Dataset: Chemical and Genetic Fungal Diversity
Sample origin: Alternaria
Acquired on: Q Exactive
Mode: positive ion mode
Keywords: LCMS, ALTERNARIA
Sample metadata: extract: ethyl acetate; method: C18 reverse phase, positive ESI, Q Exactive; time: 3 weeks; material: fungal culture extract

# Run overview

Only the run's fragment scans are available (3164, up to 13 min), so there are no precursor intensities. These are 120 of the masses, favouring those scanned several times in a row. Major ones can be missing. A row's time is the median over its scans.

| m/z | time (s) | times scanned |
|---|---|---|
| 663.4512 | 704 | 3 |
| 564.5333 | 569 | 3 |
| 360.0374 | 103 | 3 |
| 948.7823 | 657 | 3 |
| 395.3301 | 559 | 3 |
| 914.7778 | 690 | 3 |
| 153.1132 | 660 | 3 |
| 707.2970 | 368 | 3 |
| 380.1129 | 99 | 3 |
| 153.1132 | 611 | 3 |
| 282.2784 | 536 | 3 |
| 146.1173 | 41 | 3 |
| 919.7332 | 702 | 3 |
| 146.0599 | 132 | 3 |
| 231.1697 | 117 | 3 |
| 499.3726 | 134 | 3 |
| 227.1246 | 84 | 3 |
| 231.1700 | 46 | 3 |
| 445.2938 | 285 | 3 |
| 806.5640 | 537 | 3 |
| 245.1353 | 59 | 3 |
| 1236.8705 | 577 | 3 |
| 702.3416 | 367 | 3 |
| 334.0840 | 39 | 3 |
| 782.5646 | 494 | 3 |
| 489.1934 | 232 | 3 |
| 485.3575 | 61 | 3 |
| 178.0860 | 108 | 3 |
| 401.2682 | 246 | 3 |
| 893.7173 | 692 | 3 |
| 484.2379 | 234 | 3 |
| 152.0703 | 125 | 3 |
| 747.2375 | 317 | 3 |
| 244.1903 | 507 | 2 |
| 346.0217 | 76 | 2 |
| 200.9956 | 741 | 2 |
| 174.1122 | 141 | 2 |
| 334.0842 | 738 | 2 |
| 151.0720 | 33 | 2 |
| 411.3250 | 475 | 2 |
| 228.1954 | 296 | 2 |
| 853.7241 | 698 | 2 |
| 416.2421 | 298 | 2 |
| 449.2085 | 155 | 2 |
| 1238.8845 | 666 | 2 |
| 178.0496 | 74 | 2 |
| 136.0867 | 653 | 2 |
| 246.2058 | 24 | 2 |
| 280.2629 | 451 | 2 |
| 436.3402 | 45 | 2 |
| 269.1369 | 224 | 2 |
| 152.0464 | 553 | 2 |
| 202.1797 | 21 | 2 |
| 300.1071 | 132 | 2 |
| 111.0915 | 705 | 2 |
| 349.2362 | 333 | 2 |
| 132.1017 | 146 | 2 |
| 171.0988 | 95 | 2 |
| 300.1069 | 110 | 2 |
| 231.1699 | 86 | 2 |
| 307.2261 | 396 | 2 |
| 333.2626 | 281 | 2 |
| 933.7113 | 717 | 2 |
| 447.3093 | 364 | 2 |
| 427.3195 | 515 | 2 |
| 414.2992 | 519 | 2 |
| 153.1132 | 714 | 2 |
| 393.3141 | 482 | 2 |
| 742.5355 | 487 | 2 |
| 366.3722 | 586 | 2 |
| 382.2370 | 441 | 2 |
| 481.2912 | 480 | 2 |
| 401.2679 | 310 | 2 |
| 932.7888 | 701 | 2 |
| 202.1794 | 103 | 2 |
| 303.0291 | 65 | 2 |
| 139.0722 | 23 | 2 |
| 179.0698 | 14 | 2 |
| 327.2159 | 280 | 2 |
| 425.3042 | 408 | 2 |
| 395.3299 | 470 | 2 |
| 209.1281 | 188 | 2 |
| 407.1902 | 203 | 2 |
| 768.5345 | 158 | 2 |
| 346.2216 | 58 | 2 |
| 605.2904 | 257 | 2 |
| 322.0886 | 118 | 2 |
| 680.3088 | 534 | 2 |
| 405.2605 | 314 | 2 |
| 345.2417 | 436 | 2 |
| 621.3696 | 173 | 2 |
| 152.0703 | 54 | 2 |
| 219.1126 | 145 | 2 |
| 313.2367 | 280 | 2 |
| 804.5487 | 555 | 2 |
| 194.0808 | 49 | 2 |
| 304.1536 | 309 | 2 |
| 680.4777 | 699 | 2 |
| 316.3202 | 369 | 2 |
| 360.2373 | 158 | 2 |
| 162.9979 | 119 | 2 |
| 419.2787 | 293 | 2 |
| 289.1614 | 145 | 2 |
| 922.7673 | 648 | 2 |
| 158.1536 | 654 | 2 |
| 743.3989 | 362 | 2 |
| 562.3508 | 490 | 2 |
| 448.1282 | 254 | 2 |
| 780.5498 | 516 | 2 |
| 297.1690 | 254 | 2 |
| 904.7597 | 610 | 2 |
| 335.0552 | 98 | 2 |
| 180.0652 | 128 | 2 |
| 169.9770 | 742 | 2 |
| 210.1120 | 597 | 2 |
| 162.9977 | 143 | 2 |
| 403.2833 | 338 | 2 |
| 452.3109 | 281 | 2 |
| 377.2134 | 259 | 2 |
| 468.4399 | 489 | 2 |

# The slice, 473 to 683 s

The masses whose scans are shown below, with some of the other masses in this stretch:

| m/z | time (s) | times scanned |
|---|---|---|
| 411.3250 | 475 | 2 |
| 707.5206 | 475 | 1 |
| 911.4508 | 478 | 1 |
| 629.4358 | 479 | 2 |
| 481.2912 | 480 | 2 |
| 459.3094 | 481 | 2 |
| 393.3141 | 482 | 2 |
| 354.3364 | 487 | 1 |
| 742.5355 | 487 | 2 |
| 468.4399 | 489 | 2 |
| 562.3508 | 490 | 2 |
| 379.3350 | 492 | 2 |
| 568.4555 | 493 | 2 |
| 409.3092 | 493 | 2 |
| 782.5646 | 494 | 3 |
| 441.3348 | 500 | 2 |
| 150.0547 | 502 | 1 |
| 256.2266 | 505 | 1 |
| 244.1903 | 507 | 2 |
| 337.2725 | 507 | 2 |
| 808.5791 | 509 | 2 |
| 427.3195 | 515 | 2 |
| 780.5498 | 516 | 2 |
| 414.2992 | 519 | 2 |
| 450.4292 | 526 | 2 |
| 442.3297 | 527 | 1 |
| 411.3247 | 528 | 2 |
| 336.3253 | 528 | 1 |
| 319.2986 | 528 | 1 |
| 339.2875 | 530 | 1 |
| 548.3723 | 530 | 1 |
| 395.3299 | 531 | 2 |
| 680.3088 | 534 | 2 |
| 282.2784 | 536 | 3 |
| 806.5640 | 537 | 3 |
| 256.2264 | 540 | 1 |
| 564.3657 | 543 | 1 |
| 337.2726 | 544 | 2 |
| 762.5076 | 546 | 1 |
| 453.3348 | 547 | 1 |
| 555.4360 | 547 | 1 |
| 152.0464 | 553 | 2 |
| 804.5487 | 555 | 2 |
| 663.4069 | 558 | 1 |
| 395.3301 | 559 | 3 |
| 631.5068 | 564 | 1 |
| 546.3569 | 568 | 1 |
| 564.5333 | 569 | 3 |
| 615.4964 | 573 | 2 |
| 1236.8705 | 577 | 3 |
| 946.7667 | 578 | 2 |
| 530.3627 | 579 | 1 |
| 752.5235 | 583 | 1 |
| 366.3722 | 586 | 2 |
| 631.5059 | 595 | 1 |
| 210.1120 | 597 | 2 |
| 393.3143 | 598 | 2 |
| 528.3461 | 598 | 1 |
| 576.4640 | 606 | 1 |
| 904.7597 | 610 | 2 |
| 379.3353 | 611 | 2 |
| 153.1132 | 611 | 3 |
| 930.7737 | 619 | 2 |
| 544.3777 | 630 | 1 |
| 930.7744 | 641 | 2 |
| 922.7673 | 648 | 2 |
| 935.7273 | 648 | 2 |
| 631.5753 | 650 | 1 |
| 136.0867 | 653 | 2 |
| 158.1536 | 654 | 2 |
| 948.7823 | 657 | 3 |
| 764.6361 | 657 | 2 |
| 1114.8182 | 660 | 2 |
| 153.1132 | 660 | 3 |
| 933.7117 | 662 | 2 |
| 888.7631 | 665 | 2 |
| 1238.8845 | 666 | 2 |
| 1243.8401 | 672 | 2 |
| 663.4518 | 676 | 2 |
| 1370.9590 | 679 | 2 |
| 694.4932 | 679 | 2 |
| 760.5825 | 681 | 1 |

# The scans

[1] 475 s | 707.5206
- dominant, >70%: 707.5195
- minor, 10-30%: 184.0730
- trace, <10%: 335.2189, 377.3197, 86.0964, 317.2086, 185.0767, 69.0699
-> Low-mass fragments fit 86.0964 C5H12N+, 69.0699 C5H9+.

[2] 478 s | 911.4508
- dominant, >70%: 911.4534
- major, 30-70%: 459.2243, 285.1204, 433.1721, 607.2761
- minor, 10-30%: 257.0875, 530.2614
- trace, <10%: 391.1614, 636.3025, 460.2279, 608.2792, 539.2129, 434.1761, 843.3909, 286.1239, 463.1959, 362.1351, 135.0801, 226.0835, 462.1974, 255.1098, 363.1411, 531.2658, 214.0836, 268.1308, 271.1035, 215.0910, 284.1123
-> Neutral losses: C5H8 to 843.3909. Low-mass fragments fit 135.0801 C9H11O+.

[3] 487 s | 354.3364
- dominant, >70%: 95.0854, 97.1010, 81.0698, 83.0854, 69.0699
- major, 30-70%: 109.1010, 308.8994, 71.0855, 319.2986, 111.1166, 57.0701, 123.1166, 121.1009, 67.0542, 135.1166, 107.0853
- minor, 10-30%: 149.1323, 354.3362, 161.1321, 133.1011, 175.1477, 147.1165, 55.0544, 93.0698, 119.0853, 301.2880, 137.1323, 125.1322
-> Level 3: related to FA 22:1 amide, with +O (+15.9949 Da). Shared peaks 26, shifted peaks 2. That gives C22H43NO2 ([M+H]+). The link is tentative.
Peak formulas, by exact mass:
  354.3362 = C22H44NO2+ precursor
  319.2986 = C22H39O+ (loss of H2O + NH3)
  149.1323 = C11H17+
  137.1323 = C10H17+
  135.1166 = C10H15+
  125.1322 = C9H17+
  123.1166 = C9H15+
  111.1166 = C8H15+
  109.1010 = C8H13+
  107.0853 = C8H11+
  97.1010 = C7H13+
  95.0854 = C7H11+
  93.0698 = C7H9+
  83.0854 = C6H11+
  81.0698 = C6H9+
  71.0855 = C5H11+
  69.0699 = C5H9+
  67.0542 = C5H7+
  57.0701 = C4H9+
  55.0544 = C4H7+

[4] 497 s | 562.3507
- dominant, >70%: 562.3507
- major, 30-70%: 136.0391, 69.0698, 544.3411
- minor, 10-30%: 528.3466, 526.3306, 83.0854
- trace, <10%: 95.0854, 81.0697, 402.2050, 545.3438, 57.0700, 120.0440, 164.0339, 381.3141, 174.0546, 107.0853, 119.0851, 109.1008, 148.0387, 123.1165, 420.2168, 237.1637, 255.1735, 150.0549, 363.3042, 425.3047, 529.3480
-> Formula only (level 4): ion C35H48NO5+; adduct uncertain.
Peak formulas, by exact mass:
  562.3507 = C35H48NO5+ precursor
  544.3411 = C35H46NO4+ (loss of H2O)
  526.3306 = C35H44NO3+ (loss of 2 H2O)
  425.3047 = C28H41O3+
  420.2168 = C26H30NO4+
  402.2050 = C26H28NO3+
  381.3141 = C27H41O+
  363.3042 = C27H39+
  255.1735 = C18H23O+
  237.1637 = C18H21+
  174.0546 = C10H8NO2+
  164.0339 = C8H6NO3+
  150.0549 = C8H8NO2+
  148.0387 = C8H6NO2+
  136.0391 = C7H6NO2+
  123.1165 = C9H15+
  120.0440 = C7H6NO+
  119.0851 = C9H11+
  109.1008 = C8H13+
  107.0853 = C8H11+
  95.0854 = C7H11+
  83.0854 = C6H11+
  81.0697 = C6H9+
  69.0698 = C5H9+
  57.0700 = C4H9+

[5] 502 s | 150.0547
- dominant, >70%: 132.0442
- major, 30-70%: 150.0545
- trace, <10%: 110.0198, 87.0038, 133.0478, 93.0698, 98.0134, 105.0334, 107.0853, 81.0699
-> C8H8NO2+; most likely C8H7NO2 as [M+H]+. No structure assigned. A better scan would help confirm this.
Peak formulas, by exact mass:
  150.0545 = C8H8NO2+ precursor
  132.0442 = C8H6NO+ (loss of H2O)

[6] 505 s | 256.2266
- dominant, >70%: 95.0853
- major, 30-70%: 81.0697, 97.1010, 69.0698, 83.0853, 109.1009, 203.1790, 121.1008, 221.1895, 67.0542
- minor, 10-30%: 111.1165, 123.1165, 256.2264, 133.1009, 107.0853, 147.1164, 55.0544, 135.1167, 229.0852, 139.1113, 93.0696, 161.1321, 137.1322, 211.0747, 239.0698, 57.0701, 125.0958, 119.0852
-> The ion is C15H30NO2+.
Peak formulas, by exact mass:
  256.2264 = C15H30NO2+ precursor
  221.1895 = C15H25O+ (loss of H2O + NH3)
  203.1790 = C15H23+ (loss of 2 H2O + NH3)
  161.1321 = C12H17+
  139.1113 = C9H15O+
  137.1322 = C10H17+
  135.1167 = C10H15+
  133.1009 = C10H13+
  125.0958 = C8H13O+
  123.1165 = C9H15+
  119.0852 = C9H11+
  111.1165 = C8H15+
  109.1009 = C8H13+
  107.0853 = C8H11+
  97.1010 = C7H13+
  95.0853 = C7H11+
  93.0696 = C7H9+
  83.0853 = C6H11+
  81.0697 = C6H9+
  69.0698 = C5H9+
  67.0542 = C5H7+
  57.0701 = C4H9+
  55.0544 = C4H7+

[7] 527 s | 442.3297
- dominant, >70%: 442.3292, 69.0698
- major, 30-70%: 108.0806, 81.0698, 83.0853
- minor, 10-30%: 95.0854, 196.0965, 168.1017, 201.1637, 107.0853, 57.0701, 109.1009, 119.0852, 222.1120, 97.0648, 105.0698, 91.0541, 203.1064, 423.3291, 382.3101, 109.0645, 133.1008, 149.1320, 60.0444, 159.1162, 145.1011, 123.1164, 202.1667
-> The ion is C28H44NO3+.
Peak formulas, by exact mass:
  442.3292 = C28H44NO3+ precursor
  382.3101 = C26H40NO+ (loss of C2H4O2)
  222.1120 = C12H16NO3+
  203.1064 = C13H15O2+
  201.1637 = C15H21+
  196.0965 = C10H14NO3+
  168.1017 = C9H14NO2+
  159.1162 = C12H15+
  149.1320 = C11H17+
  145.1011 = C11H13+
  133.1008 = C10H13+
  123.1164 = C9H15+
  119.0852 = C9H11+
  109.1009 = C8H13+
  109.0645 = C7H9O+
  108.0806 = C7H10N+
  107.0853 = C8H11+
  105.0698 = C8H9+
  97.0648 = C6H9O+
  95.0854 = C7H11+
  91.0541 = C7H7+
  83.0853 = C6H11+
  81.0698 = C6H9+
  69.0698 = C5H9+
  60.0444 = C2H6NO+
  57.0701 = C4H9+

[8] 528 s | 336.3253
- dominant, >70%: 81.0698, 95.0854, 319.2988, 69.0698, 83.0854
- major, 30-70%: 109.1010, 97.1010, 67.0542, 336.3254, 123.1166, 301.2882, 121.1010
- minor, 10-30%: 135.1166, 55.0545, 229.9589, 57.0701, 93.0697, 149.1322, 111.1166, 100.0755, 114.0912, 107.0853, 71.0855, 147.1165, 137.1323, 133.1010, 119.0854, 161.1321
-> Tentatively the lipid FA 22:2 amide (C22H41NO, [M+H]+).
Peak formulas, by exact mass:
  336.3254 = C22H42NO+ precursor
  319.2988 = C22H39O+ (loss of NH3)
  301.2882 = C22H37+ (loss of H2O + NH3)
  161.1321 = C12H17+
  149.1322 = C11H17+
  147.1165 = C11H15+
  137.1323 = C10H17+
  135.1166 = C10H15+
  133.1010 = C10H13+
  123.1166 = C9H15+
  119.0854 = C9H11+
  114.0912 = C6H12NO+
  111.1166 = C8H15+
  109.1010 = C8H13+
  107.0853 = C8H11+
  100.0755 = C5H10NO+
  97.1010 = C7H13+
  95.0854 = C7H11+
  93.0697 = C7H9+
  83.0854 = C6H11+
  81.0698 = C6H9+
  71.0855 = C5H11+
  69.0698 = C5H9+
  67.0542 = C5H7+
  57.0701 = C4H9+
  55.0545 = C4H7+

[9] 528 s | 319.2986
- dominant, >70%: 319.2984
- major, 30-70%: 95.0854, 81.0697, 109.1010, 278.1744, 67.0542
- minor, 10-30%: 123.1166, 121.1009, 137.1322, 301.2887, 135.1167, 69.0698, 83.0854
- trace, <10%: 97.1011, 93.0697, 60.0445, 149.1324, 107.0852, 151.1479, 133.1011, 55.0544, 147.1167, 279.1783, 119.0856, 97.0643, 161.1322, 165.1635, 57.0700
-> Comes out with scan 8, and together they fit one molecule, C22H41NO, as [M+H]+ there and [M+H-NH3]+ here. So this ion is probably C22H39O+.
Peak formulas, by exact mass:
  319.2984 = C22H39O+ precursor
  301.2887 = C22H37+ (loss of H2O)
  165.1635 = C12H21+
  161.1322 = C12H17+
  151.1479 = C11H19+
  149.1324 = C11H17+
  147.1167 = C11H15+
  137.1322 = C10H17+
  135.1167 = C10H15+
  133.1011 = C10H13+
  123.1166 = C9H15+
  119.0856 = C9H11+
  109.1010 = C8H13+
  107.0852 = C8H11+
  97.1011 = C7H13+
  97.0643 = C6H9O+
  95.0854 = C7H11+
  93.0697 = C7H9+
  83.0854 = C6H11+
  81.0697 = C6H9+
  69.0698 = C5H9+
  67.0542 = C5H7+
  57.0700 = C4H9+
  55.0544 = C4H7+

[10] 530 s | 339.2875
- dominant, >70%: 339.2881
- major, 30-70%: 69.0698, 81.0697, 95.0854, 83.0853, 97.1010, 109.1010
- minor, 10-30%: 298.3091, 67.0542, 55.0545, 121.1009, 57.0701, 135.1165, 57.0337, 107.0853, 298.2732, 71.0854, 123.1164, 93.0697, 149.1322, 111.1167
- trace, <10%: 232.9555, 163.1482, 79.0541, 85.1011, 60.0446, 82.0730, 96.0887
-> C21H40O4, seen as [M+H-H2O]+: MG 18:1.
Peak formulas, by exact mass:
  339.2881 = C21H39O3+ precursor
  163.1482 = C12H19+
  149.1322 = C11H17+
  135.1165 = C10H15+
  123.1164 = C9H15+
  111.1167 = C8H15+
  109.1010 = C8H13+
  107.0853 = C8H11+
  97.1010 = C7H13+
  95.0854 = C7H11+
  93.0697 = C7H9+
  85.1011 = C6H13+
  83.0853 = C6H11+
  81.0697 = C6H9+
  79.0541 = C6H7+
  71.0854 = C5H11+
  69.0698 = C5H9+
  67.0542 = C5H7+
  57.0701 = C4H9+
  57.0337 = C3H5O+
  55.0545 = C4H7+

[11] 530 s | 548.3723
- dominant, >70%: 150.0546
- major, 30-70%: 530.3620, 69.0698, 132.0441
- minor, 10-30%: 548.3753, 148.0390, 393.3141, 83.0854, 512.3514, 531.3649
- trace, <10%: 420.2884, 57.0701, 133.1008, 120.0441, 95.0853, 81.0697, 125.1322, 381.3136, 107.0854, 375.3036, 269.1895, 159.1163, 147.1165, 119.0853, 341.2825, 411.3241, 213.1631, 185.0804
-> Tentative composition C35H50NO4+.
Peak formulas, by exact mass:
  548.3753 = C35H50NO4+ precursor
  530.3620 = C35H48NO3+ (loss of H2O)
  512.3514 = C35H46NO2+ (loss of 2 H2O)
  420.2884 = C28H38NO2+
  411.3241 = C28H43O2+
  393.3141 = C28H41O+
  381.3136 = C27H41O+
  375.3036 = C28H39+
  341.2825 = C24H37O+
  269.1895 = C19H25O+
  213.1631 = C16H21+
  185.0804 = C9H13O4+
  159.1163 = C12H15+
  150.0546 = C8H8NO2+
  148.0390 = C8H6NO2+
  147.1165 = C11H15+
  133.1008 = C10H13+
  132.0441 = C8H6NO+
  125.1322 = C9H17+
  120.0441 = C7H6NO+
  119.0853 = C9H11+
  107.0854 = C8H11+
  95.0853 = C7H11+
  83.0854 = C6H11+
  81.0697 = C6H9+
  69.0698 = C5H9+
  57.0701 = C4H9+

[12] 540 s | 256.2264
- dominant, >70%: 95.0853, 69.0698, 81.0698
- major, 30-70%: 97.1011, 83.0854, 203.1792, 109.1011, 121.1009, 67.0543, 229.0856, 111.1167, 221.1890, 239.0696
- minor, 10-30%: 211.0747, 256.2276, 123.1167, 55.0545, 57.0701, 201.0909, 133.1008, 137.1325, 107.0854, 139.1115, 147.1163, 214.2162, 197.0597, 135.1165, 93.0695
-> The ion is C15H30NO2+.
Peak formulas, by exact mass:
  256.2276 = C15H30NO2+ precursor
  221.1890 = C15H25O+ (loss of H2O + NH3)
  214.2162 = C13H28NO+ (loss of C2H2O)
  203.1792 = C15H23+ (loss of 2 H2O + NH3)
  139.1115 = C9H15O+
  137.1325 = C10H17+
  135.1165 = C10H15+
  133.1008 = C10H13+
  123.1167 = C9H15+
  111.1167 = C8H15+
  109.1011 = C8H13+
  107.0854 = C8H11+
  97.1011 = C7H13+
  95.0853 = C7H11+
  93.0695 = C7H9+
  83.0854 = C6H11+
  81.0698 = C6H9+
  69.0698 = C5H9+
  67.0543 = C5H7+
  57.0701 = C4H9+
  55.0545 = C4H7+

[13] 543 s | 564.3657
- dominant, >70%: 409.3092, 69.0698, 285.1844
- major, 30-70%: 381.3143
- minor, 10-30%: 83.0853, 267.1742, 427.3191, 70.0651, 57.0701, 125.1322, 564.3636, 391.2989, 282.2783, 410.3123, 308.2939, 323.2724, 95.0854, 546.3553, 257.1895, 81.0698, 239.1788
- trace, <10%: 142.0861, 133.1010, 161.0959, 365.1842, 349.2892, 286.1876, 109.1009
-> Neutral losses: H2O to 546.3553. Ranked ion formulas (unconfirmed): C35H50NO5+ 0.65. Under C35H50NO5+: assigned product ions: 546.3553 C35H48NO4+, 427.3191 C28H43O3+, 409.3092 C28H41O2+, 391.2989 C28H39O+, 381.3143 C27H41O+, 349.2892 C26H37+, 323.2724 C24H35+, 308.2939 C20H38NO+, 285.1844 C19H25O2+, 282.2783 C18H36NO+, 267.1742 C19H23O+, 257.1895 C18H25O+, 239.1788 C18H23+, 161.0959 C11H13O+, 142.0861 C7H12NO2+, 133.1010 C10H13+, 125.1322 C9H17+, 109.1009 C8H13+, 95.0854 C7H11+, 83.0853 C6H11+, 81.0698 C6H9+, 70.0651 C4H8N+, 69.0698 C5H9+, 57.0701 C4H9+.

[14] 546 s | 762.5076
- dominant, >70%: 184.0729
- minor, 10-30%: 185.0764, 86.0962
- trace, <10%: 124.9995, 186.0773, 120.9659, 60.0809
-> Formula only (level 4): ion C43H73NO8P+; adduct uncertain.
Peak formulas, by exact mass:
  184.0729 = C5H15NO4P+
  124.9995 = C2H6O4P+
  86.0962 = C5H12N+

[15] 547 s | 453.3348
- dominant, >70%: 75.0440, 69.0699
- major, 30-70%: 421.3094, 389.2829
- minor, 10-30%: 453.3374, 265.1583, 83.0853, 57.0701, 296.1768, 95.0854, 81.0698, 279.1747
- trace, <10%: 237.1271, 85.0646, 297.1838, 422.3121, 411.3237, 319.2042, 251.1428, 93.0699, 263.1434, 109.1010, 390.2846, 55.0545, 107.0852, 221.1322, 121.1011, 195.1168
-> Tentative composition C30H45O3+.
Peak formulas, by exact mass:
  453.3374 = C30H45O3+ precursor
  421.3094 = C29H41O2+ (loss of CH4O)
  411.3237 = C28H43O2+ (loss of C2H2O)
  389.2829 = C28H37O+
  297.1838 = C20H25O2+
  296.1768 = C20H24O2+•
  279.1747 = C20H23O+
  265.1583 = C19H21O+
  251.1428 = C18H19O+
  237.1271 = C17H17O+
  221.1322 = C17H17+
  195.1168 = C15H15+
  109.1010 = C8H13+
  107.0852 = C8H11+
  95.0854 = C7H11+
  93.0699 = C7H9+
  85.0646 = C5H9O+
  83.0853 = C6H11+
  81.0698 = C6H9+
  75.0440 = C3H7O2+
  69.0699 = C5H9+
  57.0701 = C4H9+
  55.0545 = C4H7+

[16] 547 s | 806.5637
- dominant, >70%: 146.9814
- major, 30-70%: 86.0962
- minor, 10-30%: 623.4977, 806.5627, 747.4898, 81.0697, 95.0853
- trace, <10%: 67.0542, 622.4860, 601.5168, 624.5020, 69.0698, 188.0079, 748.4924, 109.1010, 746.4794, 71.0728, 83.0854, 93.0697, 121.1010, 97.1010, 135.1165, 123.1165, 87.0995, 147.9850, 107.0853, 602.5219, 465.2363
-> C44H82NNaO8P+; most likely C44H82NO8P as [M+Na]+. No structure assigned. Class: Glycerophospholipids.
Peak formulas, by exact mass:
  806.5627 = C44H82NNaO8P+ precursor
  747.4898 = C41H73NaO8P+ (loss of C3H9N)
  188.0079 = C4H8NNaO4P+
  146.9814 = C2H5NaO4P+
  109.1010 = C8H13+
  95.0853 = C7H11+
  86.0962 = C5H12N+
  83.0854 = C6H11+
  81.0697 = C6H9+
  69.0698 = C5H9+
  67.0542 = C5H7+

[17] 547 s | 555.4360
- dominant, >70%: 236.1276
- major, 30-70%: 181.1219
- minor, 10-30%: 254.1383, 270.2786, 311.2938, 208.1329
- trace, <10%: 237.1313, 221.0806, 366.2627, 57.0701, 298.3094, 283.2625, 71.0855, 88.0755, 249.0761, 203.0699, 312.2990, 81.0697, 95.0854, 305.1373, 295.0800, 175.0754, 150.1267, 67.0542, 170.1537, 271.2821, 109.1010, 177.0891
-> Ranked ion formulas (unconfirmed): C31H59N2O6+ 0.83. Top candidate: [M+NH4]+ of C31H55NO6. Under C31H59N2O6+: peaks explained: 366.2627 C21H36NO4+, 311.2938 C20H39O2+, 298.3094 C19H40NO+, 283.2625 C18H35O2+, 270.2786 C17H36NO+, 254.1383 C13H20NO4+, 236.1276 C13H18NO3+, 221.0806 C12H13O4+, 208.1329 C12H18NO2+, 181.1219 C11H17O2+, 71.0855 C5H11+, 57.0701 C4H9+.

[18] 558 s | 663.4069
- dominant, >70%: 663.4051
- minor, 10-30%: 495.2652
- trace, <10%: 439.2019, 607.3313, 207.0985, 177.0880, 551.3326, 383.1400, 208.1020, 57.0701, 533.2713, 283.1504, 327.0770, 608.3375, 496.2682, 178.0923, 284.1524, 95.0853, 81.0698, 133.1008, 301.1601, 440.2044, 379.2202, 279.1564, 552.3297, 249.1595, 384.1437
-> Low-mass fragments fit 133.1008 C10H13+, 95.0853 C7H11+, 81.0698 C6H9+, 57.0701 C4H9+.

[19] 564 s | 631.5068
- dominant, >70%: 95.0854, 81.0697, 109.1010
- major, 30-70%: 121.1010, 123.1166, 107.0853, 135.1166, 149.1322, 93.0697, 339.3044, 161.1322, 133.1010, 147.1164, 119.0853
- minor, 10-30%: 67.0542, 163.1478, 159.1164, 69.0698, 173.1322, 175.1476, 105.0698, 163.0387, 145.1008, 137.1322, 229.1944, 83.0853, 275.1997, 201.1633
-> Ranked ion formulas (unconfirmed): C43H67O3+ 0.79. Under C43H67O3+: fragments: 339.3044 C25H39+, 275.1997 C18H27O2+, 229.1944 C17H25+, 201.1633 C15H21+, 175.1476 C13H19+, 173.1322 C13H17+, 163.1478 C12H19+, 163.0387 C9H7O3+, 161.1322 C12H17+, 159.1164 C12H15+, 149.1322 C11H17+, 147.1164 C11H15+, 145.1008 C11H13+, 137.1322 C10H17+, 135.1166 C10H15+, 133.1010 C10H13+, 123.1166 C9H15+, 119.0853 C9H11+, 109.1010 C8H13+, 107.0853 C8H11+, 105.0698 C8H9+, 95.0854 C7H11+, 93.0697 C7H9+, 83.0853 C6H11+, 81.0697 C6H9+, 69.0698 C5H9+, 67.0542 C5H7+.

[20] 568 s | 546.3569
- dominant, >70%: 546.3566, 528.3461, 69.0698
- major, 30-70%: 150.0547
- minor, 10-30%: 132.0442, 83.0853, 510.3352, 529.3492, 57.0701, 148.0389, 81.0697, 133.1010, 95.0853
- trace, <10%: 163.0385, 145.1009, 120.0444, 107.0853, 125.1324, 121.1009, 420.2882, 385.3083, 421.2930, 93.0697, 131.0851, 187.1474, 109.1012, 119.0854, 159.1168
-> The ion is best explained as C35H48NO4+.
Peak formulas, by exact mass:
  546.3566 = C35H48NO4+ precursor
  528.3461 = C35H46NO3+ (loss of H2O)
  510.3352 = C35H44NO2+ (loss of 2 H2O)
  420.2882 = C28H38NO2+
  385.3083 = C26H41O2+
  187.1474 = C14H19+
  163.0385 = C9H7O3+
  159.1168 = C12H15+
  150.0547 = C8H8NO2+
  148.0389 = C8H6NO2+
  145.1009 = C11H13+
  133.1010 = C10H13+
  132.0442 = C8H6NO+
  131.0851 = C10H11+
  125.1324 = C9H17+
  120.0444 = C7H6NO+
  119.0854 = C9H11+
  109.1012 = C8H13+
  107.0853 = C8H11+
  95.0853 = C7H11+
  93.0697 = C7H9+
  83.0853 = C6H11+
  81.0697 = C6H9+
  69.0698 = C5H9+
  57.0701 = C4H9+

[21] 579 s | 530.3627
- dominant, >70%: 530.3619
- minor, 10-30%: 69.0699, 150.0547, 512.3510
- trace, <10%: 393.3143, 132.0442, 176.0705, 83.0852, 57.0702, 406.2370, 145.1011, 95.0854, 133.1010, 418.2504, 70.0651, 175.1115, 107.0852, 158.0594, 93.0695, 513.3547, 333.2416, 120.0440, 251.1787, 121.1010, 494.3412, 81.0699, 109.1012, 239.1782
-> Neutral losses: 2 H2O to 494.3412. Ranked ion formulas (unconfirmed): C35H48NO3+ 0.83. Under C35H48NO3+: fragments: 512.3510 C35H46NO2+, 494.3412 C35H44NO+, 406.2370 C26H32NO3+, 393.3143 C28H41O+, 333.2416 C21H33O3+, 251.1787 C19H23+, 239.1782 C18H23+, 176.0705 C10H10NO2+, 175.1115 C12H15O+, 158.0594 C10H8NO+, 150.0547 C8H8NO2+, 145.1011 C11H13+, 133.1010 C10H13+, 132.0442 C8H6NO+, 120.0440 C7H6NO+, 109.1012 C8H13+, 107.0852 C8H11+, 95.0854 C7H11+, 93.0695 C7H9+, 83.0852 C6H11+, 81.0699 C6H9+, 70.0651 C4H8N+, 69.0699 C5H9+, 57.0702 C4H9+.

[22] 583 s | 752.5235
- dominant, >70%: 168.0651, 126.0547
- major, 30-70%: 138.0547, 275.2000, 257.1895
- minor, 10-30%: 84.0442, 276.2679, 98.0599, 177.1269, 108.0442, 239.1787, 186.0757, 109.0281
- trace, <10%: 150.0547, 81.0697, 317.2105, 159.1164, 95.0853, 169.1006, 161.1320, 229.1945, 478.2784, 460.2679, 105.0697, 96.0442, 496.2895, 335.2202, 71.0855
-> Ranked ion formulas (unconfirmed): C49H70NO5+ 0.56; C42H75NO8P+ 0.08. Under C49H70NO5+: fragment formulas: 335.2202 C20H31O4+, 317.2105 C20H29O3+, 276.2679 C19H34N+, 275.2000 C18H27O2+, 257.1895 C18H25O+, 239.1787 C18H23+, 229.1945 C17H25+, 186.0757 C8H12NO4+, 177.1269 C12H17O+, 169.1006 C13H13+, 168.0651 C8H10NO3+, 161.1320 C12H17+, 159.1164 C12H15+, 150.0547 C8H8NO2+, 109.0281 C6H5O2+, 105.0697 C8H9+, 95.0853 C7H11+, 81.0697 C6H9+, 71.0855 C5H11+.

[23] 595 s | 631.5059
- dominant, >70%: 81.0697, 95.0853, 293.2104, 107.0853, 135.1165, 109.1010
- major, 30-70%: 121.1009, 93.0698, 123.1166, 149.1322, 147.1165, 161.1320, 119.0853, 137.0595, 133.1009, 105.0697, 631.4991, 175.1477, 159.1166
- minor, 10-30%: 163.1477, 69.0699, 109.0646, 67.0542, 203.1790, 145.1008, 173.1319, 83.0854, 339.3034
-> Low-mass fragments fit 173.1319 C13H17+, 163.1477 C12H19+, 161.1320 C12H17+, 159.1166 C12H15+, 149.1322 C11H17+, 147.1165 C11H15+, 145.1008 C11H13+, 137.0595 C8H9O2+, 135.1165 C10H15+, 133.1009 C10H13+, 123.1166 C9H15+, 119.0853 C9H11+, 109.1010 C8H13+, 109.0646 C7H9O+, 107.0853 C8H11+, 105.0697 C8H9+, 95.0853 C7H11+, 93.0698 C7H9+, 83.0854 C6H11+, 81.0697 C6H9+, 69.0699 C5H9+, 67.0542 C5H7+. Ranked ion formulas (unconfirmed): C43H67O3+ 0.43.

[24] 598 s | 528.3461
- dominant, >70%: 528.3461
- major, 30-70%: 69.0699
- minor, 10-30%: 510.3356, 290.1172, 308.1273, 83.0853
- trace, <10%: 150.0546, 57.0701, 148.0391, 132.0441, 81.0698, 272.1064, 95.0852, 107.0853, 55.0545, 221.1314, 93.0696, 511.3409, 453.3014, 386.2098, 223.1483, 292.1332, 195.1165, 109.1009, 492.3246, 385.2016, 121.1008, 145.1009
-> Precursor ion composition C35H46NO3+; no structure assigned.
Peak formulas, by exact mass:
  528.3461 = C35H46NO3+ precursor
  510.3356 = C35H44NO2+ (loss of H2O)
  492.3246 = C35H42NO+ (loss of 2 H2O)
  386.2098 = C26H28NO2+
  308.1273 = C19H18NO3+
  292.1332 = C19H18NO2+
  290.1172 = C19H16NO2+
  272.1064 = C19H14NO+
  223.1483 = C17H19+
  221.1314 = C17H17+
  195.1165 = C15H15+
  150.0546 = C8H8NO2+
  148.0391 = C8H6NO2+
  145.1009 = C11H13+
  132.0441 = C8H6NO+
  109.1009 = C8H13+
  107.0853 = C8H11+
  95.0852 = C7H11+
  93.0696 = C7H9+
  83.0853 = C6H11+
  81.0698 = C6H9+
  69.0699 = C5H9+
  57.0701 = C4H9+
  55.0545 = C4H7+

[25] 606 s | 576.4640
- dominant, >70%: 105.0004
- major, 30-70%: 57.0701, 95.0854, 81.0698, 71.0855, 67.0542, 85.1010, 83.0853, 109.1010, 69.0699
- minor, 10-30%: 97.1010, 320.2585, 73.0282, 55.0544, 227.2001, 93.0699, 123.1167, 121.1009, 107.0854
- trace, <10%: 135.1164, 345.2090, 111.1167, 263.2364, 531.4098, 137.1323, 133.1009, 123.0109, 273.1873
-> Tentative composition C32H66NO5S+.
Peak formulas, by exact mass:
  273.1873 = C15H29O2S+
  263.2364 = C18H31O+
  227.2001 = C14H27O2+
  137.1323 = C10H17+
  135.1164 = C10H15+
  133.1009 = C10H13+
  123.1167 = C9H15+
  123.0109 = C3H7O3S+
  111.1167 = C8H15+
  109.1010 = C8H13+
  107.0854 = C8H11+
  105.0004 = C3H5O2S+
  97.1010 = C7H13+
  95.0854 = C7H11+
  93.0699 = C7H9+
  85.1010 = C6H13+
  83.0853 = C6H11+
  81.0698 = C6H9+
  73.0282 = C3H5O2+
  71.0855 = C5H11+
  69.0699 = C5H9+
  67.0542 = C5H7+
  57.0701 = C4H9+
  55.0544 = C4H7+

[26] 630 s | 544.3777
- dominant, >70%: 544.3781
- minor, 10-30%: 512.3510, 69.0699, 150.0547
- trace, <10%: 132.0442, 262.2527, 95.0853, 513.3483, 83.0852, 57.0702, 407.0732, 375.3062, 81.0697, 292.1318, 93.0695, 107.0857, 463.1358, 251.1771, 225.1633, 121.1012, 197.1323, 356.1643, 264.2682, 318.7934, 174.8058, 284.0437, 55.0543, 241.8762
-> Neutral losses: CH4O to 512.3510. Ranked ion formulas (unconfirmed): C36H50NO3+ 0.62. Under C36H50NO3+: fragment formulas: 512.3510 C35H46NO2+, 292.1318 C19H18NO2+, 264.2682 C18H34N+, 262.2527 C18H32N+, 225.1633 C17H21+, 197.1323 C15H17+, 150.0547 C8H8NO2+, 132.0442 C8H6NO+, 107.0857 C8H11+, 95.0853 C7H11+, 93.0695 C7H9+, 83.0852 C6H11+, 81.0697 C6H9+, 69.0699 C5H9+, 57.0702 C4H9+, 55.0543 C4H7+.

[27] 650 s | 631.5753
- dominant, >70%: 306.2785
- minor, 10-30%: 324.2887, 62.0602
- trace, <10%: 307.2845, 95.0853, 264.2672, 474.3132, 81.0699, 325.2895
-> Best formula C40H74N2O3 as [M+H]+; not identified further.
Peak formulas, by exact mass:
  324.2887 = C20H38NO2+
  306.2785 = C20H36NO+
  264.2672 = C18H34N+
  95.0853 = C7H11+
  62.0602 = C2H8NO+

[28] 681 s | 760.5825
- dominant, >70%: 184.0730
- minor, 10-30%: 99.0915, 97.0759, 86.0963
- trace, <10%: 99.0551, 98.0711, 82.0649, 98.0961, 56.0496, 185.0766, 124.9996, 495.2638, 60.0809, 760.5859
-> Fragments are those of a phosphatidylcholine. Mass fits PC 34:1, C42H82NO8P, as [M+H]+.
Peak formulas, by exact mass:
  760.5859 = C42H83NO8P+ precursor
  184.0730 = C5H15NO4P+
  86.0963 = C5H12N+
  82.0649 = C5H8N+

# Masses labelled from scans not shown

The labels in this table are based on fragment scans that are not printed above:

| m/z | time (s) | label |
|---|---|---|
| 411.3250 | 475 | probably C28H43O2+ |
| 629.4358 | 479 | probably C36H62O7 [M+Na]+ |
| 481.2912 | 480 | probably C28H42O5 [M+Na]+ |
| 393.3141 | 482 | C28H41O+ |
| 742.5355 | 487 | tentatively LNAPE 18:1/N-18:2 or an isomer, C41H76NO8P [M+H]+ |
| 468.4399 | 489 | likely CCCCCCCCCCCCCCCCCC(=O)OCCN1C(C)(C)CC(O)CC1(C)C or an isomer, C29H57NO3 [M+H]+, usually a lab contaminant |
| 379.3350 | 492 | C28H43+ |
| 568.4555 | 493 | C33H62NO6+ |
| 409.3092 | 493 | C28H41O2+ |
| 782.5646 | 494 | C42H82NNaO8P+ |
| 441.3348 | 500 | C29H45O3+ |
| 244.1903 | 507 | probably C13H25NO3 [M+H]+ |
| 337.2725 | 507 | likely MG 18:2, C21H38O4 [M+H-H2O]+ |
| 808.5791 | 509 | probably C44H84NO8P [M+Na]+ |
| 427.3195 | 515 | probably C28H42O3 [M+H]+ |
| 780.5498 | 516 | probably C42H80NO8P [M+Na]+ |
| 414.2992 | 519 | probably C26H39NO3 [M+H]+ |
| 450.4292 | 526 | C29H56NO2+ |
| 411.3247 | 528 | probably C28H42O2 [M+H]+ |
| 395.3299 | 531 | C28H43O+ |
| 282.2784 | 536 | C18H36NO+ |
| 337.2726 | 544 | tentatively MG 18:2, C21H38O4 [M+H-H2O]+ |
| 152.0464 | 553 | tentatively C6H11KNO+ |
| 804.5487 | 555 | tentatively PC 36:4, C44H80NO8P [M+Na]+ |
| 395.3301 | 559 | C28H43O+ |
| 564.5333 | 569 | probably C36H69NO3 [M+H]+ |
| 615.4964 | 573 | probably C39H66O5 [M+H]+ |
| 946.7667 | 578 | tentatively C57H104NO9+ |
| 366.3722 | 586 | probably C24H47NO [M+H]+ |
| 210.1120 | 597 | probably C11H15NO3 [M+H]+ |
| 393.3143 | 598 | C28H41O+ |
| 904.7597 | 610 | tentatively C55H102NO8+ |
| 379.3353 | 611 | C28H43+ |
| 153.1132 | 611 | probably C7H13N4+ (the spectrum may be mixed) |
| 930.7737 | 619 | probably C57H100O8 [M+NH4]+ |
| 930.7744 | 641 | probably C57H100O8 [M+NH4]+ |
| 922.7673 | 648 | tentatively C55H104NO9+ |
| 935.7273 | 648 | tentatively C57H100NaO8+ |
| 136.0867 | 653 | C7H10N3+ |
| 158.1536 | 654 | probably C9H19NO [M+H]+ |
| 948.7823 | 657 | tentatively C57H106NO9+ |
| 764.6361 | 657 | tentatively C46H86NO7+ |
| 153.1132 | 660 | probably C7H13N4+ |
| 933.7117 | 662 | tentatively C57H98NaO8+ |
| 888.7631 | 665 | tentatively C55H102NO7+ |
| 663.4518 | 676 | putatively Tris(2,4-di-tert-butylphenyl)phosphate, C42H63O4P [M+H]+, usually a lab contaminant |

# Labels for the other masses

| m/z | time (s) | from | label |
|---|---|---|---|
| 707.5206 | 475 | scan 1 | no label |
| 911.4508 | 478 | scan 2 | no label |
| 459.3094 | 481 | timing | probably [M+H]+ of the molecule that gives 481.2912 (C28H42O5) |
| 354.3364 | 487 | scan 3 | probably C22H43NO2 [M+H]+ |
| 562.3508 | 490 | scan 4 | C35H48NO5+ |
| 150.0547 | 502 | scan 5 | probably C8H7NO2 [M+H]+ |
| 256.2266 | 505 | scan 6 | C15H30NO2+ |
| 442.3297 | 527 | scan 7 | C28H44NO3+ |
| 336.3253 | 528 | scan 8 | tentatively FA 22:2 amide, C22H41NO [M+H]+, usually a lab contaminant |
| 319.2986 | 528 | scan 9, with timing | probably [M+H-NH3]+ of the molecule that gives 336.3253 (tentatively FA 22:2 amide), usually a lab contaminant |
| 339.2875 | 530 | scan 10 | putatively MG 18:1, C21H40O4 [M+H-H2O]+ |
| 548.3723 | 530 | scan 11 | tentatively C35H50NO4+ |
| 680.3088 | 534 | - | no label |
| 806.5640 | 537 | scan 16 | probably C44H82NO8P [M+Na]+ |
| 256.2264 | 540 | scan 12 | C15H30NO2+ |
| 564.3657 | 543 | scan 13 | no label |
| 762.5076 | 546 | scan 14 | C43H73NO8P+ |
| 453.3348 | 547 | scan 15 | tentatively C30H45O3+ |
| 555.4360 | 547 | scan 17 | no label |
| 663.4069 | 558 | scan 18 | no label |
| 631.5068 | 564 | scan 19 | no label |
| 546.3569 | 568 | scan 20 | C35H48NO4+ |
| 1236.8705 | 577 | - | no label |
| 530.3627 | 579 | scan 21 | no label |
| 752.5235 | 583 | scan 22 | no label |
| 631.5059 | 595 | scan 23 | no label |
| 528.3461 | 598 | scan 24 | C35H46NO3+ |
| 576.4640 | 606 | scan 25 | tentatively C32H66NO5S+ |
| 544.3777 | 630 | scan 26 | no label |
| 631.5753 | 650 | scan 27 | probably C40H74N2O3 [M+H]+ |
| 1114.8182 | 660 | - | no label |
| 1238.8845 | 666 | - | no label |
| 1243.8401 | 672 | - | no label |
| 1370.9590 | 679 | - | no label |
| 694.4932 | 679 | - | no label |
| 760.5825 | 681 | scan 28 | PC 34:1, C42H82NO8P [M+H]+ |

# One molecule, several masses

- At 480 s, 2 masses probably come from one molecule, C28H42O5: 481.2912 [M+Na]+ and 459.3094 [M+H]+.
- At 528 s, 2 masses probably come from one molecule, tentatively FA 22:2 amide (C22H41NO), usually a lab contaminant: 336.3253 [M+H]+ and 319.2986 [M+H-NH3]+.